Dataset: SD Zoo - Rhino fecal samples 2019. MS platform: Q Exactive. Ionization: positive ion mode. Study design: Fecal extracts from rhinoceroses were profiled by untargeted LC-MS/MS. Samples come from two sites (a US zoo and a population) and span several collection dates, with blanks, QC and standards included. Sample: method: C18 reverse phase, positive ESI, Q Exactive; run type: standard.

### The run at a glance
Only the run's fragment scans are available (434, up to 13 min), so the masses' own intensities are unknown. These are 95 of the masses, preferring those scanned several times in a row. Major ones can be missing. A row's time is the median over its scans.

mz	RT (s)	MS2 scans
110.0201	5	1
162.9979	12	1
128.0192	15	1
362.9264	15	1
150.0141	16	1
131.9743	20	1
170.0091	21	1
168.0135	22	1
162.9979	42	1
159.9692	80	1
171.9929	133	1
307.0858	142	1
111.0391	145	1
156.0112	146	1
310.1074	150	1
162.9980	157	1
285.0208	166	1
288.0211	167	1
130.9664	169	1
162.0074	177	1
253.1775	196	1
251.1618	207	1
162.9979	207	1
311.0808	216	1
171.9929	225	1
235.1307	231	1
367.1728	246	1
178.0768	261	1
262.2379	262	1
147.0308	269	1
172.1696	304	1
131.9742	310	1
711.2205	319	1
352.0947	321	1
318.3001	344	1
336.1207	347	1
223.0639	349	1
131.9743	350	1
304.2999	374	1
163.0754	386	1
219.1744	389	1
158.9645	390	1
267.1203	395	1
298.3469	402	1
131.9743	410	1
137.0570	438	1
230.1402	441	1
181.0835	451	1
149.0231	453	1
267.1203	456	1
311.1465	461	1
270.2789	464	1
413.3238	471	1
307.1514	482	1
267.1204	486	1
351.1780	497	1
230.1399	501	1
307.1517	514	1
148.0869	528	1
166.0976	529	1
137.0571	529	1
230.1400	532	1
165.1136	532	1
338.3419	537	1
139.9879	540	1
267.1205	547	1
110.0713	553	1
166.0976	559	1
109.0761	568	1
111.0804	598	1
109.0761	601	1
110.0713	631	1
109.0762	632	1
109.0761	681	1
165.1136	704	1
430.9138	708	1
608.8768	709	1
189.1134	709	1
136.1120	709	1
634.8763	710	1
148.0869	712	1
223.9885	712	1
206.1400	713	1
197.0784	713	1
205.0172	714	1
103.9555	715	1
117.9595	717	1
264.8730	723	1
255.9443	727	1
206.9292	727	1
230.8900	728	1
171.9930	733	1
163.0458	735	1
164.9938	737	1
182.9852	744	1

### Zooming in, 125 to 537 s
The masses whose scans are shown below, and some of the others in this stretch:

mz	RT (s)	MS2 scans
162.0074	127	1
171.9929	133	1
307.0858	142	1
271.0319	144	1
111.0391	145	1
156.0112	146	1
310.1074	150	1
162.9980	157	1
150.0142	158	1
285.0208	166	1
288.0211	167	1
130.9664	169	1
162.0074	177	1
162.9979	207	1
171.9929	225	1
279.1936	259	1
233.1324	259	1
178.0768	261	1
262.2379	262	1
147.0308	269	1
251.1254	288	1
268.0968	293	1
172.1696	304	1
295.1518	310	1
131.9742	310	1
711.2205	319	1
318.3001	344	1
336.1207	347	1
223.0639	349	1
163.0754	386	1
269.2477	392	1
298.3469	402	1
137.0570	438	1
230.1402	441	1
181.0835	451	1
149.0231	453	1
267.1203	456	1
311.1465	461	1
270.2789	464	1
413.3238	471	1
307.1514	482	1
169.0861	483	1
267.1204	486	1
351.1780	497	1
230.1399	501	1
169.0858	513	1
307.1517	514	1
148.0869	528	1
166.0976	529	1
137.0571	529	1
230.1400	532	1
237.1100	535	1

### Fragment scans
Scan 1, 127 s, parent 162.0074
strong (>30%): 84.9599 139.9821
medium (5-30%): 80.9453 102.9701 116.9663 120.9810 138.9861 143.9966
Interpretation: Reads as inorganic or metal-containing ion.

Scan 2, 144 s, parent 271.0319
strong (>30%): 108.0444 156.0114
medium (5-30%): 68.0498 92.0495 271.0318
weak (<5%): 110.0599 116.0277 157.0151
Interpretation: [M+H]+ of sulfamethizole (C9H10N4O2S2); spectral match. Cc1nnc(NS(=O)(=O)c2ccc(N)cc2)s1.
Fragment ions:
  92.0495 C6H6N+ (loss of C3H5N3O2S2)
  108.0444 C6H6NO+ (loss of C3H5N3OS2)
  110.0599 C6H8NO+ (loss of C3H3N3OS2)
  116.0277 C3H6N3S+ (loss of C6H5NO2S)
  156.0114 C6H6NO2S+ (loss of C3H5N3S)
  271.0318 precursor

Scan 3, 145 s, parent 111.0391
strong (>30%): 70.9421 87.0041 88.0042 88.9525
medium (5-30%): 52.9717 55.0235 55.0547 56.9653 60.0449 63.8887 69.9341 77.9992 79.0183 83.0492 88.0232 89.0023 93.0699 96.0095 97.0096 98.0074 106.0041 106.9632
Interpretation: Low-mass fragments fit 60.0449 C2H6NO+. Formula: undetermined. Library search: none.

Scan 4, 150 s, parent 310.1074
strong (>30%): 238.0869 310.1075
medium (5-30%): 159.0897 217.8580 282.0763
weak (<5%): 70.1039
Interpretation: Ion formula C18H16NO4+; adduct and structure open.
Fragment ions:
  238.0869 C15H12NO2+ (loss of C3H4O2)
  282.0763 C16H12NO4+ (loss of C2H4)
  310.1075 precursor

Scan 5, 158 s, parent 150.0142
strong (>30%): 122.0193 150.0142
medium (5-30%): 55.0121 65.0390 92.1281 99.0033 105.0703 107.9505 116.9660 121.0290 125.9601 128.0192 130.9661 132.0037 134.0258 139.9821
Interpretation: Losses from the precursor: H2O to 132.0037, CO to 122.0193. Formula: undetermined. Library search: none.

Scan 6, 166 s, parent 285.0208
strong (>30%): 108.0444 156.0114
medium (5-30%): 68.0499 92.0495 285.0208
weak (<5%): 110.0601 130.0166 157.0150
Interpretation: Level 2: Sulfachloropyridazine | C10H9ClN4O2S | [M+H]+ | O=S(=O)(Nc1ccc(Cl)nn1)c1ccc(N)cc1 Could also be Sulfaclozine (Nc1ccc(S(=O)(=O)Nc2cncc(Cl)n2)cc1).
Fragment ions:
  68.0499 C4H6N+
  92.0495 C6H6N+ (loss of C4H4ClN3O2S)
  108.0444 C6H6NO+ (loss of C4H4ClN3OS)
  110.0601 C6H8NO+ (loss of C4H2ClN3OS)
  130.0166 C4H5ClN3+ (loss of C6H5NO2S)
  156.0114 C6H6NO2S+ (loss of C4H4ClN3)
  285.0208 precursor

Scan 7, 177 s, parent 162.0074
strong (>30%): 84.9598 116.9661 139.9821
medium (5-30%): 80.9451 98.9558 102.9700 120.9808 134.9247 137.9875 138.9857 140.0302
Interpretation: Reads as inorganic or metal-containing ion.

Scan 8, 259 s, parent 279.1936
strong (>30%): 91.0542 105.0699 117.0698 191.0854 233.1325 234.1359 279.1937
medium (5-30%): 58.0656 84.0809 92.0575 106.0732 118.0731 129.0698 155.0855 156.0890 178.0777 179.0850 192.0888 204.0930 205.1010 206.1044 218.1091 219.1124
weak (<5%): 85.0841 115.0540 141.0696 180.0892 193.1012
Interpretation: Ion formula C20H24N+; adduct and structure open. Likely class: Dibenzocycloheptenes. What was isolated is the M+1 isotope of that ion.

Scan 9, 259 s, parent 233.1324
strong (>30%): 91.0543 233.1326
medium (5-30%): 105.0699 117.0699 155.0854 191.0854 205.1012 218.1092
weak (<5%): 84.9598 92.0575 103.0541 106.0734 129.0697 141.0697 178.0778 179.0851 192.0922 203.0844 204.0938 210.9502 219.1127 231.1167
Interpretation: Ion formula C18H17+; adduct and structure open.
Fragment ions:
  91.0543 C7H7+ (loss of C11H10)
  105.0699 C8H9+ (loss of C10H8)
  117.0699 C9H9+ (loss of C9H8)
  141.0697 C11H9+ (loss of C7H8)
  155.0854 C12H11+ (loss of C6H6)
  191.0854 C15H11+ (loss of C3H6)
  204.0938 C16H12+•
  205.1012 C16H13+ (loss of C2H4)
  218.1092 C17H14+•
  233.1326 precursor

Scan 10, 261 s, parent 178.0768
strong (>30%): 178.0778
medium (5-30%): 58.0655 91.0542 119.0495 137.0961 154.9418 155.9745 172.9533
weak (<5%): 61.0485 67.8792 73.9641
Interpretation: Formula: undetermined. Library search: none.

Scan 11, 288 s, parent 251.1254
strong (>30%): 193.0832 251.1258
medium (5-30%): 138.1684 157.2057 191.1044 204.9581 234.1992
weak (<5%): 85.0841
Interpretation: Tentative composition C12H20NaO4+.
Fragment ions:
  191.1044 C10H16NaO2+ (loss of C2H4O2)
  193.0832 C9H14NaO3+ (loss of C3H6O)
  251.1258 precursor

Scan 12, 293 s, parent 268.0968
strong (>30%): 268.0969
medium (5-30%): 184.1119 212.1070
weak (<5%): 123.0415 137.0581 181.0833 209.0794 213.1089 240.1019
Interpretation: Ion formula C16H14NO3+; adduct and structure open.
Fragment ions:
  184.1119 C13H14N+ (loss of C3O3)
  212.1070 C14H14NO+ (loss of C2O2)
  240.1019 C15H14NO2+ (loss of CO)
  268.0969 precursor

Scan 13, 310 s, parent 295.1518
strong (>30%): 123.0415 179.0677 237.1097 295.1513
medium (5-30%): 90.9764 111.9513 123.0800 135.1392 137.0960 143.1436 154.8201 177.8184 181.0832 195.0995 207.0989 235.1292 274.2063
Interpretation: Likely formula C14H24O5 ([M+Na]+, ion C14H24NaO5+).
Fragment ions:
  123.0415 C5H8NaO2+ (loss of C9H16O3)
  123.0800 C8H11O+ (loss of C6H13NaO4)
  137.0960 C9H13O+ (loss of C5H11NaO4)
  143.1436 C9H19O+ (loss of C5H5NaO4)
  179.0677 C8H12NaO3+ (loss of C6H12O2)
  181.0832 C8H14NaO3+ (loss of C6H10O2)
  195.0995 C9H16NaO3+ (loss of C5H8O2)
  207.0989 C10H16NaO3+ (loss of C4H8O2)
  237.1097 C11H18NaO4+ (loss of C3H6O)
  295.1513 precursor
Ranked candidates for C14H24O5 [M+Na]+:
  CC(CC1COC(C)(C)O1)C1OC(C)(C)OC1C=O, p=0.10
  CC=CC1OC(C)(C)OC1C(O)C1COC(C)(C)O1, p=0.05
  something else, p=0.85

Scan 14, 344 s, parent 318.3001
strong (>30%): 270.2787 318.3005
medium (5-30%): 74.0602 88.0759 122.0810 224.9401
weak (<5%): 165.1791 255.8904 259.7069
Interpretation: Ion formula C18H40NO3+; adduct and structure open.
Fragment ions:
  74.0602 C3H8NO+
  88.0759 C4H10NO+
  122.0810 C4H12NO3+ (loss of C14H28)
  270.2787 C17H36NO+ (loss of CH4O2)
  318.3005 precursor
Ranked candidates for C18H39NO3 [M+H]+:
  N,N-bis(2-hydroxyethyl)tetradecan-1-amine oxide, CCCCCCCCCCCCCC[N+]([O-])(CCO)CCO, p=0.27
  something else, p=0.73

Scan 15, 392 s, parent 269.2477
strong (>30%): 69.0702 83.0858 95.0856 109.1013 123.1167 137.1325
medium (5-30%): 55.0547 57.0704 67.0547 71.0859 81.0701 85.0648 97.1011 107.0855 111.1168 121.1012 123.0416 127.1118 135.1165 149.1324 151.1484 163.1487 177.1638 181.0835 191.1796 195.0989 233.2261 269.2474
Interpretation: Likely formula C17H32O2 ([M+H]+, ion C17H33O2+).
Fragment ions:
  55.0547 C4H7+
  57.0704 C4H9+
  67.0547 C5H7+
  69.0702 C5H9+
  71.0859 C5H11+ (loss of C12H22O2)
  81.0701 C6H9+ (loss of C11H24O2)
  83.0858 C6H11+ (loss of C11H22O2)
  85.0648 C5H9O+ (loss of C12H24O)
  95.0856 C7H11+ (loss of C10H22O2)
  97.1011 C7H13+ (loss of C10H20O2)
  107.0855 C8H11+
  109.1013 C8H13+ (loss of C9H20O2)
  111.1168 C8H15+ (loss of C9H18O2)
  121.1012 C9H13+
  123.1167 C9H15+ (loss of C8H18O2)
  127.1118 C8H15O+ (loss of C9H18O)
  135.1165 C10H15+
  137.1325 C10H17+ (loss of C7H16O2)
  151.1484 C11H19+ (loss of C6H14O2)
  191.1796 C14H23+
  233.2261 C17H29+ (loss of 2 H2O)
  269.2474 precursor
Ranked candidates for C17H32O2 [M+H]+:
  CC(O)CC1C(C)(O)CCC2C(C)(C)CCCC21C, p=0.16
  something else, p=0.84

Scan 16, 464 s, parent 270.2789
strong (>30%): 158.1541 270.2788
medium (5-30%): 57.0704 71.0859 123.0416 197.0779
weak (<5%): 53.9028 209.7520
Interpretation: Likely formula C17H35NO ([M+H]+, ion C17H36NO+).
Fragment ions:
  57.0704 C4H9+
  71.0859 C5H11+ (loss of C12H25NO)
  158.1541 C9H20NO+ (loss of C8H16)
  270.2788 precursor
Ranked candidates for C17H35NO [M+H]+:
  N,N-bis(2-ethylhexyl)formamide, CCCCC(CC)CN(C=O)CC(CC)CCCC, p=0.28
  N,N-dioctylformamide, CCCCCCCCN(C=O)CCCCCCCC, p=0.06
  N-octylnonanamide, CCCCCCCCNC(=O)CCCCCCCC, p=0.04
  something else, p=0.62

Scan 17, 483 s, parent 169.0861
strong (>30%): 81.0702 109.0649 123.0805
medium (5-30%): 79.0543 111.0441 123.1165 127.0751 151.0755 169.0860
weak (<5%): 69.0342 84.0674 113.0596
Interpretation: Likely formula C9H12O3 ([M+H]+, ion C9H13O3+).
Fragment ions:
  69.0342 C4H5O+ (loss of C5H8O2)
  79.0543 C6H7+ (loss of C3H6O3)
  81.0702 C6H9+ (loss of C3H4O3)
  109.0649 C7H9O+ (loss of C2H4O2)
  111.0441 C6H7O2+ (loss of C3H6O)
  113.0596 C6H9O2+ (loss of C3H4O)
  123.0805 C8H11O+ (loss of CH2O2)
  127.0751 C7H11O2+ (loss of C2H2O)
  151.0755 C9H11O2+ (loss of H2O)
  169.0860 precursor
Ranked candidates for C9H12O3 [M+H]+:
  3-methyl-2-(3-oxobutyl)-2H-furan-5-one, CC(=O)CCC1OC(=O)C=C1C, p=0.40
  3,5-dimethyl-5-(2-oxopropyl)furan-2-one, CC(=O)CC1(C)C=C(C)C(=O)O1, p=0.10
  CC(=O)CCC1=C(C)COC1=O (in silico), p=0.05
  something else, p=0.45

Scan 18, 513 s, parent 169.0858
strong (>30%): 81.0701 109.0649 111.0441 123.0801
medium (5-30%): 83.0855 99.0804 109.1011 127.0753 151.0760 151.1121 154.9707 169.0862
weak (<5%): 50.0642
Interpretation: Likely formula C9H12O3 ([M+H]+, ion C9H13O3+).
Fragment ions:
  81.0701 C6H9+ (loss of C3H4O3)
  83.0855 C6H11+ (loss of C3H2O3)
  99.0804 C6H11O+ (loss of C3H2O2)
  109.0649 C7H9O+ (loss of C2H4O2)
  111.0441 C6H7O2+ (loss of C3H6O)
  123.0801 C8H11O+ (loss of CH2O2)
  127.0753 C7H11O2+ (loss of C2H2O)
  151.0760 C9H11O2+ (loss of H2O)
  169.0862 precursor
Ranked candidates for C9H12O3 [M+H]+:
  3-methyl-2-(3-oxobutyl)-2H-furan-5-one, CC(=O)CCC1OC(=O)C=C1C, p=0.40
  3,5-dimethyl-5-(2-oxopropyl)furan-2-one, CC(=O)CC1(C)C=C(C)C(=O)O1, p=0.10
  CC(=O)CCC1=C(C)COC1=O (in silico), p=0.05
  something else, p=0.45

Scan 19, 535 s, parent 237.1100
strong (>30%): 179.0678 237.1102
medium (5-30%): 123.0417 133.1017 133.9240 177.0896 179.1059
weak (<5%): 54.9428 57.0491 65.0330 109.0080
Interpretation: Ion formula C11H18NaO4+; adduct and structure open.
Fragment ions:
  123.0417 C5H8NaO2+ (loss of C6H10O2)
  133.1017 C10H13+
  177.0896 C9H14NaO2+ (loss of C2H4O2)
  179.0678 C8H12NaO3+ (loss of C3H6O)
  179.1059 C11H15O2+
  237.1102 precursor

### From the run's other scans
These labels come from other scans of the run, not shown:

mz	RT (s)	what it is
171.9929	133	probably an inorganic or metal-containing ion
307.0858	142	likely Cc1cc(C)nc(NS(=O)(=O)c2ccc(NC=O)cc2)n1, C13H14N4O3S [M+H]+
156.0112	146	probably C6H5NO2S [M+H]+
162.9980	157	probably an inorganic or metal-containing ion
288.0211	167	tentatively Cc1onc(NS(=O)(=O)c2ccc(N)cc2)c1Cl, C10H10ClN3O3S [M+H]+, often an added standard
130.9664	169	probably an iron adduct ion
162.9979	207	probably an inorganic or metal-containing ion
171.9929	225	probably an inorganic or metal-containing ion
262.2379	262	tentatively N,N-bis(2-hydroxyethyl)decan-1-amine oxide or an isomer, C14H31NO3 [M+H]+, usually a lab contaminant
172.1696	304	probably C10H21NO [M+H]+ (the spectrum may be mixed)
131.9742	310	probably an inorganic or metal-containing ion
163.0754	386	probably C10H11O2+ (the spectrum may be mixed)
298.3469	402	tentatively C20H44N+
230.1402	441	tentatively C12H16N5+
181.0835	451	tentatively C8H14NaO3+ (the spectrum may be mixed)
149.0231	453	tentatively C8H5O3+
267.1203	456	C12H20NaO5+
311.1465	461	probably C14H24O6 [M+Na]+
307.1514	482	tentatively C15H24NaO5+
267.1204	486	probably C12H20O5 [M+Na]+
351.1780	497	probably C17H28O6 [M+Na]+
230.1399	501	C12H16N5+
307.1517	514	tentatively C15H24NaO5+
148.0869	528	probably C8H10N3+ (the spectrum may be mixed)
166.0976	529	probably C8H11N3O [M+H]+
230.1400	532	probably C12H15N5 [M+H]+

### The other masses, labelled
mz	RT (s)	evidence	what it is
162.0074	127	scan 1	probably an inorganic or metal-containing ion
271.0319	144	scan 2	putatively sulfamethizole, C9H10N4O2S2 [M+H]+, often an added standard
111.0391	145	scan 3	unlabelled
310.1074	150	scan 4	C18H16NO4+
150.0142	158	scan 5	unlabelled
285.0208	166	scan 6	putatively Sulfachloropyridazine or an isomer, C10H9ClN4O2S [M+H]+, often an added standard
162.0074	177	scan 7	probably an inorganic or metal-containing ion
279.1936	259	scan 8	perhaps an isotope peak of C20H24N+
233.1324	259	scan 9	C18H17+
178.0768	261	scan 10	unlabelled
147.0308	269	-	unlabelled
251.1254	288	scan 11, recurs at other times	tentatively C12H20NaO4+ (perhaps background, or a peak's tail)
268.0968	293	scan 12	C16H14NO3+
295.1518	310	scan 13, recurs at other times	probably C14H24O5 [M+Na]+ (perhaps background, or a peak's tail)
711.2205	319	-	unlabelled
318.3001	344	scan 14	C18H40NO3+
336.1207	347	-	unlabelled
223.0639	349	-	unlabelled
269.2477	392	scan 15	probably C17H32O2 [M+H]+
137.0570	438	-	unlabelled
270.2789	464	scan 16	probably C17H35NO [M+H]+
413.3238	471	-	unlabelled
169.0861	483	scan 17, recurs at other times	probably C9H12O3 [M+H]+ (perhaps background, or a peak's tail)
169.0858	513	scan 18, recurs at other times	probably C9H12O3 [M+H]+ (perhaps background, or a peak's tail)
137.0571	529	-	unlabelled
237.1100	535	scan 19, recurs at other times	C11H18NaO4+ (perhaps background, or a peak's tail)